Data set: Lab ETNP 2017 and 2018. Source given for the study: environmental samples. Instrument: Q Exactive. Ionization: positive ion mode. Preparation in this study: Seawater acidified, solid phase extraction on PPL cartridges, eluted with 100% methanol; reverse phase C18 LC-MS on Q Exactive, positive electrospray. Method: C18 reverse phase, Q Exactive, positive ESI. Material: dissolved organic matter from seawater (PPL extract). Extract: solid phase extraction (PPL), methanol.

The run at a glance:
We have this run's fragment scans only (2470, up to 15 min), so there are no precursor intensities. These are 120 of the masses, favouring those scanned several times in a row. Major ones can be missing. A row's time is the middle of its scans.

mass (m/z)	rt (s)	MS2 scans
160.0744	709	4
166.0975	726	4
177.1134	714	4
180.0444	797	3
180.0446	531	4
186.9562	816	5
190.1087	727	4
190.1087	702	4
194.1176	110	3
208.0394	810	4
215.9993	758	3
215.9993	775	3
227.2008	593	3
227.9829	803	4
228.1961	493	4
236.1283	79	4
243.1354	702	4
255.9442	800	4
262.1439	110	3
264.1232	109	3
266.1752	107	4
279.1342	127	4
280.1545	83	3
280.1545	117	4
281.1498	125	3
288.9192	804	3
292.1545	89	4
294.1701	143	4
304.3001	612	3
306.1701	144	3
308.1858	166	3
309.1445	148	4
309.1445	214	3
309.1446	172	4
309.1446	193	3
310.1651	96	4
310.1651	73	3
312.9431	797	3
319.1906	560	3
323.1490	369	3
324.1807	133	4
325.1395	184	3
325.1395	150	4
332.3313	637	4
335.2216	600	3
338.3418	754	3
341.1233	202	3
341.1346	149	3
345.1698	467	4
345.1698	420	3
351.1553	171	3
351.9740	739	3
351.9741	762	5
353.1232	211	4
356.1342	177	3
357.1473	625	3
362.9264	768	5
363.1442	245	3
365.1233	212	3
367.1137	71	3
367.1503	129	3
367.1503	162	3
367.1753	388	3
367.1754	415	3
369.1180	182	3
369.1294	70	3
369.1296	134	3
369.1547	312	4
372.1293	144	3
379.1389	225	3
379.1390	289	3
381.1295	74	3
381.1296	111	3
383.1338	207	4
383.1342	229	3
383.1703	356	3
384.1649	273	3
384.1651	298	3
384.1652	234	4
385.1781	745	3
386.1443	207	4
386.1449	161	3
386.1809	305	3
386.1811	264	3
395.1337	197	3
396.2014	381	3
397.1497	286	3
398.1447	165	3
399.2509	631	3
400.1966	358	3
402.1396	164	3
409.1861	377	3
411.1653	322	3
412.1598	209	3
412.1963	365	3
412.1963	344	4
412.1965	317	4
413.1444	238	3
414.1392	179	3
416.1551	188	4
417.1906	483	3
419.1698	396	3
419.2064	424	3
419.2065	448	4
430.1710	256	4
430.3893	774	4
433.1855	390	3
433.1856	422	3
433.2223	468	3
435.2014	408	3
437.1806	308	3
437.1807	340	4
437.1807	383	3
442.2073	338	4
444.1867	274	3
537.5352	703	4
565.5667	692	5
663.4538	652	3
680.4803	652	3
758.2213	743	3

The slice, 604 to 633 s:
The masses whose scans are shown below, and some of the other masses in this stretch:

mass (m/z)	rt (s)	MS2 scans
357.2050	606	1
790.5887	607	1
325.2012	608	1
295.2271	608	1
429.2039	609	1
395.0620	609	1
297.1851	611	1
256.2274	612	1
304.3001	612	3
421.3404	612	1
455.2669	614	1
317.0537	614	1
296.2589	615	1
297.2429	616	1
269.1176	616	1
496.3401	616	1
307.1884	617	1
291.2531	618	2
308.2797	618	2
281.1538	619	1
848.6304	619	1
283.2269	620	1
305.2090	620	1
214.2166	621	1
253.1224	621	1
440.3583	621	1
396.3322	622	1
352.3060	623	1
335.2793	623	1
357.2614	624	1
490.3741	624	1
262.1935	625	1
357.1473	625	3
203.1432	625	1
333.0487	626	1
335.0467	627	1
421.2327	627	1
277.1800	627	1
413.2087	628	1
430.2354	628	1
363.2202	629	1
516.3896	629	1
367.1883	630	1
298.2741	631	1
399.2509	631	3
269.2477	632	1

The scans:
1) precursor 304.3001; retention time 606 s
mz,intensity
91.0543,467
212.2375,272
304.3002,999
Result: Benzododecinium, CCCCCCCCCCCC[N+](C)(C)Cc1ccccc1 or a close isomer (C21H38N, [M]+). Likely class: Benzene and substituted derivatives.
Assigned peaks: 91.0543: C7H7+ | 212.2375: C14H30N+ loss of C7H8 | 304.3002: precursor

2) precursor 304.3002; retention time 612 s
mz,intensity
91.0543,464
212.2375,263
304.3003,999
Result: Benzododecinium, CCCCCCCCCCCC[N+](C)(C)Cc1ccccc1 or a close isomer (C21H38N, [M]+). Likely class: Benzene and substituted derivatives.
Assigned peaks: 91.0543: C7H7+ | 212.2375: C14H30N+ loss of C7H8 | 304.3003: precursor

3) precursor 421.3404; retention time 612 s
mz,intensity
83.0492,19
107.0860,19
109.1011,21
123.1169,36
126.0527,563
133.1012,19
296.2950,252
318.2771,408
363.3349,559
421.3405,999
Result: Likely pendecamaine, CCCCCCCCCCCCCCCC(=O)NCCC[N+](C)(C)CC(=O)[O-] or a close isomer (C23H46N2O3, [M+Na]+).
Assigned peaks: 123.1169: C9H15+ | 126.0527: C4H9NNaO2+ | 296.2950: C19H38NO+ | 318.2771: C19H37NNaO+ | 363.3349: C21H44N2NaO+ loss of C2H2O2 | 421.3405: precursor

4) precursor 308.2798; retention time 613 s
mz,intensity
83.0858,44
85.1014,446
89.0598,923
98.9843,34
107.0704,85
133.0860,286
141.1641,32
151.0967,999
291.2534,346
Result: Tentatively 2-[2-(2-decoxyethoxy)ethoxy]ethanol, CCCCCCCCCCOCCOCCOCCO or a related isomer (C16H34O4, [M+NH4]+). Likely class: Organooxygen compounds.
Assigned peaks: 83.0858: C6H11+ | 85.1014: C6H13+ | 107.0704: C4H11O3+ | 151.0967: C6H15O4+ | 291.2534: C16H35O4+ loss of NH3

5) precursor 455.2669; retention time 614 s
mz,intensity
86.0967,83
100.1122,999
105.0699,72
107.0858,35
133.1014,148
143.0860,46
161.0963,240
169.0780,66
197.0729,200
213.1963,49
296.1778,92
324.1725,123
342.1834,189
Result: Small ions: 133.1014 C10H13+, 105.0699 C8H9+, 100.1122 C6H14N+, 86.0967 C5H12N+.

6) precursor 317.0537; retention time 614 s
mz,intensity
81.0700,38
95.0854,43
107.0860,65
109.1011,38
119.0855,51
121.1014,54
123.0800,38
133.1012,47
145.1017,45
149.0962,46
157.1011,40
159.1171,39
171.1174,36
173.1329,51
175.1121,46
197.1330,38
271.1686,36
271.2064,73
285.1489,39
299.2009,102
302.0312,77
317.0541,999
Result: Small ions: 109.1011 C8H13+, 107.0860 C8H11+, 95.0854 C7H11+, 81.0700 C6H9+.

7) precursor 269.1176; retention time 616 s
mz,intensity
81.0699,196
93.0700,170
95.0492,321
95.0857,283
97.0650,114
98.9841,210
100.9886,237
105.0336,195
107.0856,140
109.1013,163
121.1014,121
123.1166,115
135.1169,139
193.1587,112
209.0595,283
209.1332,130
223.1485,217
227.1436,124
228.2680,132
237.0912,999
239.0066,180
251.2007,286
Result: C17H17O3+; most likely C17H16O3 as [M+H]+. No structure assigned.
Assigned peaks: 81.0699: C6H9+ | 93.0700: C7H9+ | 95.0492: C6H7O+ | 95.0857: C7H11+ | 97.0650: C6H9O+ | 105.0336: C7H5O+ | 107.0856: C8H11+ | 121.1014: C9H13+ | 209.0595: C14H9O2+ loss of C3H8O | 237.0912: C16H13O2+ loss of CH4O

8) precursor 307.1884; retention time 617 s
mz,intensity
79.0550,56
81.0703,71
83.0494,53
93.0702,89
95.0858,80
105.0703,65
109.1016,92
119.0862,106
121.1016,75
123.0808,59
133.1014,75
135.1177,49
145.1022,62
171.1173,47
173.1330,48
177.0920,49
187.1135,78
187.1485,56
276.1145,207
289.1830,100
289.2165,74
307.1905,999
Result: Small ions: 123.0808 C8H11O+, 121.1016 C9H13+, 109.1016 C8H13+, 105.0703 C8H9+, 95.0858 C7H11+, 93.0702 C7H9+, 83.0494 C5H7O+, 81.0703 C6H9+.

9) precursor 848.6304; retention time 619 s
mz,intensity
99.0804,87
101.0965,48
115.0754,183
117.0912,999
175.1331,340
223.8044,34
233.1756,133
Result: [M+NH4]+ of C42H86O15, probably CC(O)COC(C)COC(C)COC(C)COC(C)COC(C)COC(C)COC(C)COC(C)COC(C)COC(C)COC(C)COC(C)COC(C)CO. Likely class: Organooxygen compounds.
Assigned peaks: 99.0804: C6H11O+ | 101.0965: C6H13O+ | 115.0754: C6H11O2+ | 117.0912: C6H13O2+ | 175.1331: C9H19O3+ | 233.1756: C12H25O4+
Chance of each structure for C42H86O15 [M+NH4]+: 0.78 CC(O)COC(C)COC(C)COC(C)COC(C)COC(C)COC(C)COC(C)COC(C)COC(C)COC(C)COC(C)COC(C)COC(C)CO | 0.22 none of these

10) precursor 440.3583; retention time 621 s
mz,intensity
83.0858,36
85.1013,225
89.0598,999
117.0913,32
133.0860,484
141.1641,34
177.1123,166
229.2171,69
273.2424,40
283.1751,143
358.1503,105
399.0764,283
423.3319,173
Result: Tentatively CCCCCCCCCCOCCOCCOCCOCCOCCOCCO or a related isomer (C22H46O7, [M+NH4]+). Likely class: Organooxygen compounds.
Assigned peaks: 85.1013: C6H13+ | 89.0598: C4H9O2+ | 133.0860: C6H13O3+ | 177.1123: C8H17O4+ | 229.2171: C14H29O2+ | 283.1751: C12H27O7+ | 423.3319: C22H47O7+ loss of NH3

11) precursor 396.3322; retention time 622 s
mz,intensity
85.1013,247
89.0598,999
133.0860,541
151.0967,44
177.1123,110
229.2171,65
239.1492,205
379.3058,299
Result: Tentatively 2-[2-[2-[2-(2-decoxyethoxy)ethoxy]ethoxy]ethoxy]ethanol, CCCCCCCCCCOCCOCCOCCOCCOCCO or a related isomer (C20H42O6, [M+NH4]+).
Assigned peaks: 85.1013: C6H13+ | 89.0598: C4H9O2+ | 133.0860: C6H13O3+ | 151.0967: C6H15O4+ | 177.1123: C8H17O4+ | 239.1492: C10H23O6+ | 379.3058: C20H43O6+ loss of NH3

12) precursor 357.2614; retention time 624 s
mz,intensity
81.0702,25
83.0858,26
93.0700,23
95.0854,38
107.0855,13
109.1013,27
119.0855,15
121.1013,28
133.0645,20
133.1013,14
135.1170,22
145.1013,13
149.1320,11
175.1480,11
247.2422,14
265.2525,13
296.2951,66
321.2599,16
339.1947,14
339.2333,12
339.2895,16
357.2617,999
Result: C18H38NaO5+; most likely C18H38O5 as [M+Na]+. No structure assigned. Likely class: Organooxygen compounds. This ion alone may not settle the call.
Assigned peaks: 81.0702: C6H9+ | 83.0858: C6H11+ | 93.0700: C7H9+ | 95.0854: C7H11+ | 107.0855: C8H11+ | 109.1013: C8H13+ | 119.0855: C9H11+ | 121.1013: C9H13+ | 133.1013: C10H13+ | 135.1170: C10H15+ | 145.1013: C11H13+ | 149.1320: C11H17+ | 175.1480: C13H19+ | 265.2525: C18H33O+ | 357.2617: precursor

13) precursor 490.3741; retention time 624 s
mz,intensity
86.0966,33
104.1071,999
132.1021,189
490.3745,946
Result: Likely LDGCC 16:0, CCCCCCCCCCCCCCCC(=O)OCC(O)COC(OCC[N+](C)(C)C)C(=O)[O-] or a close isomer (C26H51NO7, [M+H]+).
Assigned peaks: 104.1071: C5H14NO+ | 132.1021: C6H14NO2+ | 490.3745: precursor

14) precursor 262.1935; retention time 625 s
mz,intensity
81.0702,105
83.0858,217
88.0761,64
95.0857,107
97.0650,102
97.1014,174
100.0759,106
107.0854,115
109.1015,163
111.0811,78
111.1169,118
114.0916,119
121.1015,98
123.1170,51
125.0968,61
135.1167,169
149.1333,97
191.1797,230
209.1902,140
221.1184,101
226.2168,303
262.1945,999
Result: Neutral losses: HCl to 226.2168. Small ions: 123.1170 C9H15+, 121.1015 C9H13+, 114.0916 C6H12NO+, 111.1169 C8H15+, 111.0811 C7H11O+, 109.1015 C8H13+, 100.0759 C5H10NO+, 97.1014 C7H13+, 97.0650 C6H9O+, 95.0857 C7H11+, 88.0761 C4H10NO+, 83.0858 C6H11+, 81.0702 C6H9+.

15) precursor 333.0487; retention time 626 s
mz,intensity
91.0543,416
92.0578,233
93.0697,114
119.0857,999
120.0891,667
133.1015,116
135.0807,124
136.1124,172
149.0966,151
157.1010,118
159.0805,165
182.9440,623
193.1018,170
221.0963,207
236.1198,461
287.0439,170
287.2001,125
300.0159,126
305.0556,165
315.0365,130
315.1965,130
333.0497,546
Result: Best ion formula, uncertain: C17H18BrO2+.
Assigned peaks: 91.0543: C7H7+ | 93.0697: C7H9+ | 119.0857: C9H11+ | 133.1015: C10H13+ | 135.0807: C9H11O+ | 149.0966: C10H13O+ | 157.1010: C12H13+ | 159.0805: C11H11O+ | 182.9440: C7H4BrO+ | 193.1018: C15H13+ | 221.0963: C16H13O+ | 236.1198: C17H16O+• | 287.0439: C16H16Br+ loss of CH2O2 | 333.0497: precursor
Chance of each structure for C17H17BrO2 [M+H]+: 0.06 1-(3-bromophenyl)-2-(2,3,6-trimethylphenoxy)ethanone, Cc1ccc(C)c(OCC(=O)c2cccc(Br)c2)c1C | 0.05 1-(2-bromophenyl)-2-(2,3,6-trimethylphenoxy)ethanone, Cc1ccc(C)c(OCC(=O)c2ccccc2Br)c1C | 0.05 1-(4-bromophenyl)-2-(2,3,6-trimethylphenoxy)ethanone, Cc1ccc(C)c(OCC(=O)c2ccc(Br)cc2)c1C | 0.04 1-(3-bromophenyl)-2-(2,3,5-trimethylphenoxy)ethanone, Cc1cc(C)c(C)c(OCC(=O)c2cccc(Br)c2)c1 | 0.03 1-(3-bromophenyl)-2-(2,4,6-trimethylphenoxy)ethanone, Cc1cc(C)c(OCC(=O)c2cccc(Br)c2)c(C)c1 | 0.77 none of these

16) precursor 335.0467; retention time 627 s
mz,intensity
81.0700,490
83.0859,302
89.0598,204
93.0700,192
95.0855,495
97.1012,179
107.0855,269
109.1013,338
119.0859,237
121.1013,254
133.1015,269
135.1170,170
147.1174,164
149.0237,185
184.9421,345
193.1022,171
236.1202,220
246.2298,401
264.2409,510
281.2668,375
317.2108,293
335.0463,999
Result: Small ions: 133.1015 C10H13+, 121.1013 C9H13+, 119.0859 C9H11+, 109.1013 C8H13+, 107.0855 C8H11+, 97.1012 C7H13+, 95.0855 C7H11+, 93.0700 C7H9+, 89.0598 C4H9O2+, 83.0859 C6H11+, 81.0700 C6H9+.

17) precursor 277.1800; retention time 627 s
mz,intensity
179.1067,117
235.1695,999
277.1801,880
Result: C17H25O3+; most likely C17H24O3 as [M+H]+. No structure assigned.
Assigned peaks: 179.1067: C11H15O2+ loss of C6H10O | 235.1695: C15H23O2+ loss of C2H2O | 277.1801: precursor
Chance of each structure for C17H24O3 [M+H]+: 0.09 (3,6-ditert-butyl-2-formylphenyl) acetate, CC(=O)Oc1c(C(C)(C)C)ccc(C(C)(C)C)c1C=O | 0.04 (2,6-ditert-butyl-4-formylphenyl) acetate, CC(=O)Oc1c(C(C)(C)C)cc(C=O)cc1C(C)(C)C | 0.03 CC(=O)OC=C1C=C(C(C)(C)C)C(=O)C(C(C)(C)C)=C1 | 0.84 none of these

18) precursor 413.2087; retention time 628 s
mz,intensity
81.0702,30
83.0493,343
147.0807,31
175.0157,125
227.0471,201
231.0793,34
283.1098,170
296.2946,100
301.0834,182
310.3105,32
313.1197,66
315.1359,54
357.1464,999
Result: Best ion formula, uncertain: C21H34O6P+.
Assigned peaks: 83.0493: C5H7O+ | 175.0157: C6H8O4P+ | 227.0471: C10H12O4P+ | 283.1098: C14H20O4P+ | 301.0834: C13H18O6P+ | 313.1197: C15H22O5P+ | 315.1359: C15H24O5P+ loss of C6H10O | 357.1464: C17H26O6P+ loss of C4H8

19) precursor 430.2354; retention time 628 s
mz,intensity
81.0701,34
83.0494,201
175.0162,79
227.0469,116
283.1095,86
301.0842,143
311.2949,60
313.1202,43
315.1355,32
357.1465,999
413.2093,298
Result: Best ion formula, uncertain: C21H37NO6P+.
Assigned peaks: 83.0494: C5H7O+ | 175.0162: C6H8O4P+ | 227.0469: C10H12O4P+ | 283.1095: C14H20O4P+ | 301.0842: C13H18O6P+ | 313.1202: C15H22O5P+ | 357.1465: C17H26O6P+ loss of C4H11N | 413.2093: C21H34O6P+ loss of NH3

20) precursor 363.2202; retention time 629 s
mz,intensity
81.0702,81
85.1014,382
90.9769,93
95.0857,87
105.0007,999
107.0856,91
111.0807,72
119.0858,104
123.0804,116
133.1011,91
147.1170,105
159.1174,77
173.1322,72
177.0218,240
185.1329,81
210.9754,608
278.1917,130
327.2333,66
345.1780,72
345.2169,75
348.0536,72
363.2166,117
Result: C18H35O5S+; most likely C18H34O5S as [M+H]+. No structure assigned. This scan alone may not settle the call.
Assigned peaks: 81.0702: C6H9+ | 85.1014: C6H13+ | 95.0857: C7H11+ | 105.0007: C3H5O2S+ | 107.0856: C8H11+ | 111.0807: C7H11O+ | 119.0858: C9H11+ | 123.0804: C8H11O+ | 133.1011: C10H13+ | 147.1170: C11H15+ | 159.1174: C12H15+ | 173.1322: C13H17+ | 177.0218: C6H9O4S+ | 185.1329: C14H17+ | 363.2166: precursor
Chance of each structure for C18H34O5S [M+H]+: 0.11 CCCCCCCCCCCCOC(=O)CCS(=O)CCC(=O)O (in silico) | 0.89 none of these

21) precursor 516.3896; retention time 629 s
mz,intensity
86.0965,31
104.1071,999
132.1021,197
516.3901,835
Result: Tentatively LDGCC 18:1, CCCCCCCCC=CCCCCCCCC(=O)OCC(O)COC(OCC[N+](C)(C)C)C(=O)[O-] or a related isomer (C28H53NO7, [M+H]+).
Assigned peaks: 104.1071: C5H14NO+ | 132.1021: C6H14NO2+ | 516.3901: precursor

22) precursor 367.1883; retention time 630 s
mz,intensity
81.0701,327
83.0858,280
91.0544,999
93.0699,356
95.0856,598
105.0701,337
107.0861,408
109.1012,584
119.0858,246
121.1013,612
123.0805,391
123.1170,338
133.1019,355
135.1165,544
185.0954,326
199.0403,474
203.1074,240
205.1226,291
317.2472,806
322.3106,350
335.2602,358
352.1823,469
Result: C21H28NaO4+; most likely C21H28O4 as [M+Na]+. No structure assigned.
Assigned peaks: 81.0701: C6H9+ | 83.0858: C6H11+ | 91.0544: C7H7+ | 93.0699: C7H9+ | 95.0856: C7H11+ | 105.0701: C8H9+ | 107.0861: C8H11+ | 109.1012: C8H13+ | 119.0858: C9H11+ | 121.1013: C9H13+ | 123.0805: C8H11O+ | 123.1170: C9H15+ | 133.1019: C10H13+ | 135.1165: C10H15+ | 185.0954: C13H13O+ | 203.1074: C13H15O2+ | 205.1226: C13H17O2+
Chance of each structure for C21H28O4 [M+Na]+: 0.06 CC(C=CC1=C(C)CCCC1(C)C)=CC=C(C(=O)O)C(C)=CC(=O)O | 0.04 CC(C=CC1=C(C)CCCC1(C)C)=CC=CC(C)=C(C(=O)O)C(=O)O | 0.90 none of these

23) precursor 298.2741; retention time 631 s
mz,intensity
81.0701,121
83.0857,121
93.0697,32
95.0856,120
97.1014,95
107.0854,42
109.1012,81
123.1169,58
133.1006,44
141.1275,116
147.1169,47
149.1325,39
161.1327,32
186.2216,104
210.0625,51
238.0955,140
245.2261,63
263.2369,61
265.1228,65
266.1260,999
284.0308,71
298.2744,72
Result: The ion is C18H36NO2+.

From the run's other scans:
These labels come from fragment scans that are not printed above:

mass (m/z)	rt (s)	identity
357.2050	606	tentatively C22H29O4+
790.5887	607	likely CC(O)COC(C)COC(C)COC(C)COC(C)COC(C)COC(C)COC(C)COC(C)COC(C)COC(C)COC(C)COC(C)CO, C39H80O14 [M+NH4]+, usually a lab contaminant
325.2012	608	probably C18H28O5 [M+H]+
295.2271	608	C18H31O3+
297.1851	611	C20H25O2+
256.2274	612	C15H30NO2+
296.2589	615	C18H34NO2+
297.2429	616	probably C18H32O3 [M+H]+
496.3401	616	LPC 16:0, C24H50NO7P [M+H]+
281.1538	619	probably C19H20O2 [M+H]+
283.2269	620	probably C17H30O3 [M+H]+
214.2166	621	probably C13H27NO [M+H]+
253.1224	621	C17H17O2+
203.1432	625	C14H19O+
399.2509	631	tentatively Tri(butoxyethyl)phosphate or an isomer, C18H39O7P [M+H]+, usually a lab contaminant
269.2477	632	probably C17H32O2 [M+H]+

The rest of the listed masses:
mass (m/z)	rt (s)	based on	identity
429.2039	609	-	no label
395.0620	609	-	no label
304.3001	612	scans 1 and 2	Benzododecinium or an isomer, C21H38N [M]+, usually a lab contaminant
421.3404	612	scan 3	likely pendecamaine or an isomer, C23H46N2O3 [M+Na]+, usually a lab contaminant
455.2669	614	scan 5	no label
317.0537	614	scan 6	no label
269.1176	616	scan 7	probably C17H16O3 [M+H]+
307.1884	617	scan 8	no label
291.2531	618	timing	probably [M+H]+ of the molecule that gives 308.2797 (tentatively 2-[2-(2-decoxyethoxy)ethoxy]ethanol or an isomer), usually a lab contaminant
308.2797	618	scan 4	tentatively 2-[2-(2-decoxyethoxy)ethoxy]ethanol or an isomer, C16H34O4 [M+NH4]+, usually a lab contaminant
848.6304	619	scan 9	likely CC(O)COC(C)COC(C)COC(C)COC(C)COC(C)COC(C)COC(C)COC(C)COC(C)COC(C)COC(C)COC(C)COC(C)CO, C42H86O15 [M+NH4]+, usually a lab contaminant
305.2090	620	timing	probably [M+Na]+ of the molecule that gives 283.2269 (C17H30O3)
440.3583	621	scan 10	tentatively CCCCCCCCCCOCCOCCOCCOCCOCCOCCO or an isomer, C22H46O7 [M+NH4]+, usually a lab contaminant
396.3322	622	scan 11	tentatively 2-[2-[2-[2-(2-decoxyethoxy)ethoxy]ethoxy]ethoxy]ethanol or an isomer, C20H42O6 [M+NH4]+, usually a lab contaminant
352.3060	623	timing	probably [M+NH4]+ of the molecule that gives 357.2614 (C18H38O5)
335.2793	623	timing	probably [M+H]+ of the molecule that gives 357.2614 (C18H38O5)
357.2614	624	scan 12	probably C18H38O5 [M+Na]+
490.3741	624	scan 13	likely LDGCC 16:0 or an isomer, C26H51NO7 [M+H]+
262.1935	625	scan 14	no label
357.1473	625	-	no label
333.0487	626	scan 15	tentatively C17H18BrO2+
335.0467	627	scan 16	no label
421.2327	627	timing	probably [M+Na]+ of the molecule that gives 399.2509 (tentatively Tri(butoxyethyl)phosphate or an isomer), usually a lab contaminant
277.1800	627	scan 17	probably C17H24O3 [M+H]+
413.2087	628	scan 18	tentatively C21H34O6P+
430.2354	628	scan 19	tentatively C21H37NO6P+
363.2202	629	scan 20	probably C18H34O5S [M+H]+
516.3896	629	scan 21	tentatively LDGCC 18:1 or an isomer, C28H53NO7 [M+H]+
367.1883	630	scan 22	probably C21H28O4 [M+Na]+
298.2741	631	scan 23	probably C18H36NO2+

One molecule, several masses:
- At 618 s, 2 masses probably come from one molecule, tentatively 2-[2-(2-decoxyethoxy)ethoxy]ethanol or an isomer (C16H34O4), usually a lab contaminant: 308.2797 [M+NH4]+ and 291.2531 [M+H]+.
- At 620 s, 2 masses probably come from one molecule, C17H30O3: 283.2269 [M+H]+ and 305.2090 [M+Na]+.
- At 624 s, 3 masses probably come from one molecule, C18H38O5: 357.2614 [M+Na]+, 335.2793 [M+H]+ and 352.3060 [M+NH4]+.
- At 631 s, 2 masses probably come from one molecule, tentatively Tri(butoxyethyl)phosphate or an isomer (C18H39O7P), usually a lab contaminant: 399.2509 [M+H]+ and 421.2327 [M+Na]+.